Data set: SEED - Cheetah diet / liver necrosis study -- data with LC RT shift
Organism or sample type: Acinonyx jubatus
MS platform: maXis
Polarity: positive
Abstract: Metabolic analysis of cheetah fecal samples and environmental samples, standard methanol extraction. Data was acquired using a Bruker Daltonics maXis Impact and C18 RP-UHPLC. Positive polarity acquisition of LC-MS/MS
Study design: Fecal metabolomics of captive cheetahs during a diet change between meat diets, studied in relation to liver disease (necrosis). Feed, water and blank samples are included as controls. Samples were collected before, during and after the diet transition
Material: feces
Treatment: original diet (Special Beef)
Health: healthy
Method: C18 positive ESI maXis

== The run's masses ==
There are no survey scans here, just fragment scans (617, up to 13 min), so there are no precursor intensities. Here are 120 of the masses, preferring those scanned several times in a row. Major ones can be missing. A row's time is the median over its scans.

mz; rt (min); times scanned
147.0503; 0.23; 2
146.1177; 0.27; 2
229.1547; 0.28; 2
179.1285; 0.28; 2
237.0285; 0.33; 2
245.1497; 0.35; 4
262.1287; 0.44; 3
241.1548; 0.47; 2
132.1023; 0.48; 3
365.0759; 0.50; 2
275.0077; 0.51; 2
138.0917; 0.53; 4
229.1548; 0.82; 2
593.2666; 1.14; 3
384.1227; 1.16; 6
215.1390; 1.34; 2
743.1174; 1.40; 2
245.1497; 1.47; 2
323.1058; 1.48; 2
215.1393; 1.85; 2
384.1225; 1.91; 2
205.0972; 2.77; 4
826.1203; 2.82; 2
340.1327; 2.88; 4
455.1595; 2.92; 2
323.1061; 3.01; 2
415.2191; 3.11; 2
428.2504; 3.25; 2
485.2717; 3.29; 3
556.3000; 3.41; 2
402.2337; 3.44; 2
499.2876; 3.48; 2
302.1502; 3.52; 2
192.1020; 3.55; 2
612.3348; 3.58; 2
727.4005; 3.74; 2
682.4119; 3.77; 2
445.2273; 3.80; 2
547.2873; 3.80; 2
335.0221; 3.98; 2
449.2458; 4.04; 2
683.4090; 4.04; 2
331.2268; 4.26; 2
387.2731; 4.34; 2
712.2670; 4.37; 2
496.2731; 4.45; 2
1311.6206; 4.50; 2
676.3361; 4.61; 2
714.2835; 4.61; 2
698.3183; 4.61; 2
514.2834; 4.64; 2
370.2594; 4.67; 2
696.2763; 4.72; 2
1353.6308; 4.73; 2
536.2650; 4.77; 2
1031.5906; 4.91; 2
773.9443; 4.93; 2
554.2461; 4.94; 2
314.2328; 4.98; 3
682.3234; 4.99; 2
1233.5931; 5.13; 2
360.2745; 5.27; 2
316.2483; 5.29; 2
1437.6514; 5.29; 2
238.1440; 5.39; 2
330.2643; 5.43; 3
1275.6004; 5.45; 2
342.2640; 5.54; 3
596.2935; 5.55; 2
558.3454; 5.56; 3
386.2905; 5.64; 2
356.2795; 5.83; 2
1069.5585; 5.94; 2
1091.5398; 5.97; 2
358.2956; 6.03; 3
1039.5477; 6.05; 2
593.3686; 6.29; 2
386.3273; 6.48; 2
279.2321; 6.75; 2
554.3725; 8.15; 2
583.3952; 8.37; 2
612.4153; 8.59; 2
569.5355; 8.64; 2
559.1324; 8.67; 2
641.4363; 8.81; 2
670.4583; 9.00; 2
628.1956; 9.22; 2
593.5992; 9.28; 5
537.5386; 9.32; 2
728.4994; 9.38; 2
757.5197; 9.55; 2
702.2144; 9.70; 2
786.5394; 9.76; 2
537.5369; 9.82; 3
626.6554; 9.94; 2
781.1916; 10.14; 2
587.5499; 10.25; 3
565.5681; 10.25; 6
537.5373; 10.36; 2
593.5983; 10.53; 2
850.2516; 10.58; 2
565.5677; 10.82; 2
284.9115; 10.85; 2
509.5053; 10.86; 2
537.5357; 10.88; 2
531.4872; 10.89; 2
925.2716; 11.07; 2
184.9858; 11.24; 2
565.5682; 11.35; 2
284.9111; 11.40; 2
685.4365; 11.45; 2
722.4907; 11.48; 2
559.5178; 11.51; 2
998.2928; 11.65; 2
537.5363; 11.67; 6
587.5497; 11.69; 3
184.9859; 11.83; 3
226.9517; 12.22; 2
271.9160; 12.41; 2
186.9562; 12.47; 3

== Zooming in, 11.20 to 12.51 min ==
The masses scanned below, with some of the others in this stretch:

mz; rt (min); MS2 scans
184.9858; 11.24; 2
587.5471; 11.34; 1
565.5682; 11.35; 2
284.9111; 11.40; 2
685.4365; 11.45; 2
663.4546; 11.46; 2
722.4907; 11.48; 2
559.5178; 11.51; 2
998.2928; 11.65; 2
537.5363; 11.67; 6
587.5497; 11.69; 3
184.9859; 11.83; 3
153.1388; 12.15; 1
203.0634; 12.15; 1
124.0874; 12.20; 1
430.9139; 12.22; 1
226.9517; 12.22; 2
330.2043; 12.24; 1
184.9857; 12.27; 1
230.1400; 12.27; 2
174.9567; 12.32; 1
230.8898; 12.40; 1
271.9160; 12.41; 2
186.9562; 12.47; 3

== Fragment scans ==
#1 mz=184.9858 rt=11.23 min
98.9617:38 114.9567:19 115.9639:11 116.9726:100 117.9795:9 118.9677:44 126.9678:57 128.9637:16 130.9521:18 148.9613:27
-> Likely inorganic or metal-containing ion.

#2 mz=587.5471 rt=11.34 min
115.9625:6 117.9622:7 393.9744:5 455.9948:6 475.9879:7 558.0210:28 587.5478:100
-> Likely inorganic or metal-containing ion. This scan alone may not settle the call.

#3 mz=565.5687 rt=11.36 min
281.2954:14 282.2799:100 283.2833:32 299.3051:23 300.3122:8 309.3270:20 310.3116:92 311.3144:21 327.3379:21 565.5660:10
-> Likely N-[2-(hexadecanoylamino)ethyl]octadecanamide, CCCCCCCCCCCCCCCCCC(=O)NCCNC(=O)CCCCCCCCCCCCCCC or a close isomer (C36H72N2O2, [M+H]+).
Annotated peaks: 281.2954: C18H37N2+ | 282.2799: C18H36NO+ | 309.3270: C20H41N2+ | 310.3116: C20H40NO+ | 327.3379: C20H43N2O+ | 565.5660: precursor

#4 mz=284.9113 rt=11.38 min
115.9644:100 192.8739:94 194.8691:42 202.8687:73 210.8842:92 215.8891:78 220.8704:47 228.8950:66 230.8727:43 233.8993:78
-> Likely inorganic or metal-containing ion.

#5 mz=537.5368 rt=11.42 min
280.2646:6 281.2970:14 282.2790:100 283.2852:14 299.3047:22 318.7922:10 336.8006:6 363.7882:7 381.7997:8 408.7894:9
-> [M+H]+ of C34H68N2O2; a weak lead is N-[2-(hexadecanoylamino)ethyl]hexadecanamide, CCCCCCCCCCCCCCCC(=O)NCCNC(=O)CCCCCCCCCCCCCCC or something close to it.
Annotated peaks: 280.2646: C18H34NO+ | 282.2790: C18H36NO+

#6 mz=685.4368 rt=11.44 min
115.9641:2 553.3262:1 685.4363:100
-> Tentatively Tris(2,4-di-tert-butylphenyl)phosphate, CC(C)(C)c1ccc(OP(=O)(Oc2ccc(C(C)(C)C)cc2C(C)(C)C)Oc2ccc(C(C)(C)C)cc2C(C)(C)C)c(C(C)(C)C)c1 (C42H63O4P, [M+Na]+). This scan alone may not settle the call.
Chance of each structure for C42H63O4P [M+Na]+: 0.63 Tris(2,4-di-tert-butylphenyl)phosphate, CC(C)(C)c1ccc(OP(=O)(Oc2ccc(C(C)(C)C)cc2C(C)(C)C)Oc2ccc(C(C)(C)C)cc2C(C)(C)C)c(C(C)(C)C)c1 | 0.37 not listed

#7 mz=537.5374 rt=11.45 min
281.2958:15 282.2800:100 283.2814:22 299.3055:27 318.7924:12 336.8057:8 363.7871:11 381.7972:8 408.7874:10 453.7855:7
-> Likely formula C34H68N2O2 ([M+H]+, ion C34H69N2O2+). This scan alone may not settle the call.
Annotated peaks: 281.2958: C18H37N2+ | 282.2800: C18H36NO+ | 299.3055: C18H39N2O+
Chance of each structure for C34H68N2O2 [M+H]+: 0.32 N-[2-(hexadecanoylamino)ethyl]hexadecanamide, CCCCCCCCCCCCCCCC(=O)NCCNC(=O)CCCCCCCCCCCCCCC | 0.05 2-hexyl-N-[2-(2-hexyldecanoylamino)ethyl]decanamide, CCCCCCCCC(CCCCCC)C(=O)NCCNC(=O)C(CCCCCC)CCCCCCCC | 0.63 not listed

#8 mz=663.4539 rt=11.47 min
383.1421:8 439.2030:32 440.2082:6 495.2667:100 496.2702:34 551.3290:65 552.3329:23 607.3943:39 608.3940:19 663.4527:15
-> Elutes with scan 6, and the two masses fit one molecule, C42H63O4P, as [M+Na]+ there and [M+H]+ here. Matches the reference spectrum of Tris(2,4-di-tert-butylphenyl)phosphate. Formula C42H63O4P, ion [M+H]+, structure CC(C)(C)c1ccc(OP(=O)(Oc2ccc(C(C)(C)C)cc2C(C)(C)C)Oc2ccc(C(C)(C)C)cc2C(C)(C)C)c(C(C)(C)C)c1.
Annotated peaks: 383.1421: C22H24O4P+ | 439.2030: C26H32O4P+ | 495.2667: C30H40O4P+ | 551.3290: C34H48O4P+ | 663.4527: precursor

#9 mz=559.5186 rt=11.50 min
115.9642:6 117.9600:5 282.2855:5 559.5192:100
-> Ion formula probably C34H68N2NaO2+. Another ion of the same compound would help confirm this.

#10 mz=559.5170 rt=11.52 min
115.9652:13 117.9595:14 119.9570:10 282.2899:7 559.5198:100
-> Likely inorganic or metal-containing ion.

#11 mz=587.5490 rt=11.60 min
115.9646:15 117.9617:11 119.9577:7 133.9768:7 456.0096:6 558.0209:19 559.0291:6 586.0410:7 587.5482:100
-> Likely inorganic or metal-containing ion.

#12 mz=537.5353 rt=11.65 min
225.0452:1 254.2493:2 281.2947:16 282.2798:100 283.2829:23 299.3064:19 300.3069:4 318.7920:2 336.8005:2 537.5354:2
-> [M+H]+ of C34H68N2O2; a weak lead is N-[2-(hexadecanoylamino)ethyl]hexadecanamide, CCCCCCCCCCCCCCCC(=O)NCCNC(=O)CCCCCCCCCCCCCCC or something close to it.
Annotated peaks: 281.2947: C18H37N2+ | 282.2798: C18H36NO+ | 299.3064: C18H39N2O+ | 537.5354: precursor

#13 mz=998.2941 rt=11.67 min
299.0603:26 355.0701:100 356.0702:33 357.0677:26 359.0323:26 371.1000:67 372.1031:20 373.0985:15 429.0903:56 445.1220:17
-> Likely siloxane background ion.

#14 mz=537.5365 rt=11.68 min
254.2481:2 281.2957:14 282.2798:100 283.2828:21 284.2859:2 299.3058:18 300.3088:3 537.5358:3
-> [M+H]+ of C34H68N2O2; a weak lead is N-[2-(hexadecanoylamino)ethyl]hexadecanamide, CCCCCCCCCCCCCCCC(=O)NCCNC(=O)CCCCCCCCCCCCCCC or something close to it.
Annotated peaks: 281.2957: C18H37N2+ | 282.2798: C18H36NO+ | 299.3058: C18H39N2O+ | 537.5358: precursor

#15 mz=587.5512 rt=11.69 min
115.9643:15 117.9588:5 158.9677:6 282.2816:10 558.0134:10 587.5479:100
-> Likely inorganic or metal-containing ion. This scan alone may not settle the call.

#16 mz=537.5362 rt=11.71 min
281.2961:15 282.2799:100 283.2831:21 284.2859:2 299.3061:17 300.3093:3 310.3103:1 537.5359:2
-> [M+H]+ of C34H68N2O2; a weak lead is N-[2-(hexadecanoylamino)ethyl]hexadecanamide, CCCCCCCCCCCCCCCC(=O)NCCNC(=O)CCCCCCCCCCCCCCC or something close to it. Class: Fatty Acyls.
Annotated peaks: 281.2961: C18H37N2+ | 282.2799: C18H36NO+ | 299.3061: C18H39N2O+ | 537.5359: precursor

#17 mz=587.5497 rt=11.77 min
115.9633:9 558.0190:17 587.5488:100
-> Likely inorganic or metal-containing ion. This scan alone may not settle the call.

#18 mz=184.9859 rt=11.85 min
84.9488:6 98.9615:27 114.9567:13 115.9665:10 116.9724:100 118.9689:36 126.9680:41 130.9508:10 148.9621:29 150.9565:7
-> Likely inorganic or metal-containing ion.

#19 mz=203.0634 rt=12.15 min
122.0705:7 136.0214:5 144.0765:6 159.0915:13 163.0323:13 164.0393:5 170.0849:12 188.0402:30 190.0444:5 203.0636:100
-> Likely formula C11H10N2S ([M+H]+, ion C11H11N2S+). Class: Benzimidazoles.
Annotated peaks: 136.0214: C7H6NS+ (loss of C4H5N) | 159.0915: C10H11N2+ (loss of CS) | 163.0323: C8H7N2S+ (loss of C3H4) | 170.0849: C11H10N2+• | 188.0402: C10H8N2S+• | 203.0636: precursor
Chance of each structure: 0.27 1,6-dimethyl-[1,3]thiazolo[3,2-a]benzimidazole, Cc1ccc2c(c1)nc1scc(C)n12 as [M+H]+ | 0.15 1,4-dimethyl-[1,3]thiazolo[3,2-a]benzimidazol-4-ium, Cc1csc2n1c1ccccc1[n+]2C as [M]+ | 0.10 Cc1ccc2nc3scc(C)n3c2c1 as [M+H]+ (in silico) | 0.48 not listed

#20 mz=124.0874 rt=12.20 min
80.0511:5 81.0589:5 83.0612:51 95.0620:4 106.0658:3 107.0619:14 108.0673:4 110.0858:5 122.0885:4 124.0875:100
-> Ion formula C6H10N3+; adduct and structure open. This scan alone may not settle the call.
Annotated peaks: 83.0612: C4H7N2+ (loss of C2H3N) | 124.0875: precursor

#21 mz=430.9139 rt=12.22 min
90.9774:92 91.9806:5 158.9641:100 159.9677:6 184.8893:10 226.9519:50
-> Likely salt cluster ion.

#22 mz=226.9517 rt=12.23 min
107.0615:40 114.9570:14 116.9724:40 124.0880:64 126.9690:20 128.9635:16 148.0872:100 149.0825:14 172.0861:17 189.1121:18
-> Likely salt cluster ion. This scan alone may not settle the call.

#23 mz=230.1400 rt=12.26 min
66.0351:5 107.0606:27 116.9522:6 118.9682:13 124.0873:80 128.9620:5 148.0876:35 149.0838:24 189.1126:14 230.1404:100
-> Ion formula probably C12H16N5+. This scan alone may not settle the call.
Annotated peaks: 107.0606: C6H7N2+ | 124.0873: C6H10N3+ | 148.0876: C8H10N3+ (loss of C4H6N2) | 230.1404: precursor

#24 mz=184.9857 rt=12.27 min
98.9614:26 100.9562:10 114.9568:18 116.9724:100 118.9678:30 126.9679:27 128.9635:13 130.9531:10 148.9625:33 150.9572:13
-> Likely inorganic or metal-containing ion.

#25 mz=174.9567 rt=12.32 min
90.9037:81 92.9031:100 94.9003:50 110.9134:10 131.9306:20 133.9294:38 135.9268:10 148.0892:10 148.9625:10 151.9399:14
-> Likely inorganic or metal-containing ion.

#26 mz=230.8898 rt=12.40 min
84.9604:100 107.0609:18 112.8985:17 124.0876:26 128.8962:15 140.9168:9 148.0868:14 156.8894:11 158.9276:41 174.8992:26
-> Likely inorganic or metal-containing ion.

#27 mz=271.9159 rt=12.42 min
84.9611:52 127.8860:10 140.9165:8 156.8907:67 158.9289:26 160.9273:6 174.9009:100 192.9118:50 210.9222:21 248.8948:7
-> Likely inorganic or metal-containing ion.

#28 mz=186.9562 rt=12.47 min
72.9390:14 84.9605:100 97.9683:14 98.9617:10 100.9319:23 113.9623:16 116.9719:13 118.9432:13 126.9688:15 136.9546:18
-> Likely inorganic or metal-containing ion.

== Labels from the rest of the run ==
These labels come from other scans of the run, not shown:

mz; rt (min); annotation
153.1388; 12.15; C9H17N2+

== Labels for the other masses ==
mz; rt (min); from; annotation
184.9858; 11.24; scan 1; probably an inorganic or metal-containing ion
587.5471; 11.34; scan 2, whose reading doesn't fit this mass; unknown
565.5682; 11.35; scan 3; likely N-[2-(hexadecanoylamino)ethyl]octadecanamide or an isomer, C36H72N2O2 [M+H]+, usually a lab contaminant
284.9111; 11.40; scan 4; probably an inorganic or metal-containing ion
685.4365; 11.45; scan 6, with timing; probably [M+Na]+ of the molecule that gives 663.4546 (putatively Tris(2,4-di-tert-butylphenyl)phosphate), usually a lab contaminant
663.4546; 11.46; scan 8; putatively Tris(2,4-di-tert-butylphenyl)phosphate, C42H63O4P [M+H]+, usually a lab contaminant
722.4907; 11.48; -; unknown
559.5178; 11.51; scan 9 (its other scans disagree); tentatively C34H68N2NaO2+
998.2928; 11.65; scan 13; probably a siloxane background ion
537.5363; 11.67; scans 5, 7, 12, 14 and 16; tentatively N-[2-(hexadecanoylamino)ethyl]hexadecanamide or an isomer, C34H68N2O2 [M+H]+, usually a lab contaminant
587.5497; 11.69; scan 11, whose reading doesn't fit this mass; unknown
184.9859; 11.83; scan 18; probably an inorganic or metal-containing ion
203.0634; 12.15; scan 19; probably C11H10N2S [M+H]+
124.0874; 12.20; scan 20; probably C6H10N3+
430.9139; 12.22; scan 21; probably a salt cluster ion
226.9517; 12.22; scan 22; probably a salt cluster ion
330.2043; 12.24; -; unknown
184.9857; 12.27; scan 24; probably an inorganic or metal-containing ion
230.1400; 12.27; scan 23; tentatively C12H16N5+
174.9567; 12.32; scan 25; probably an inorganic or metal-containing ion
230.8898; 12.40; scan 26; probably an inorganic or metal-containing ion
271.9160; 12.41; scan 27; probably an inorganic or metal-containing ion
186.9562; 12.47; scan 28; probably an inorganic or metal-containing ion

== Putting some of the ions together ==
- At 11.46 min, 2 masses probably come from one molecule, putatively Tris(2,4-di-tert-butylphenyl)phosphate (C42H63O4P), usually a lab contaminant: 663.4546 [M+H]+ and 685.4365 [M+Na]+.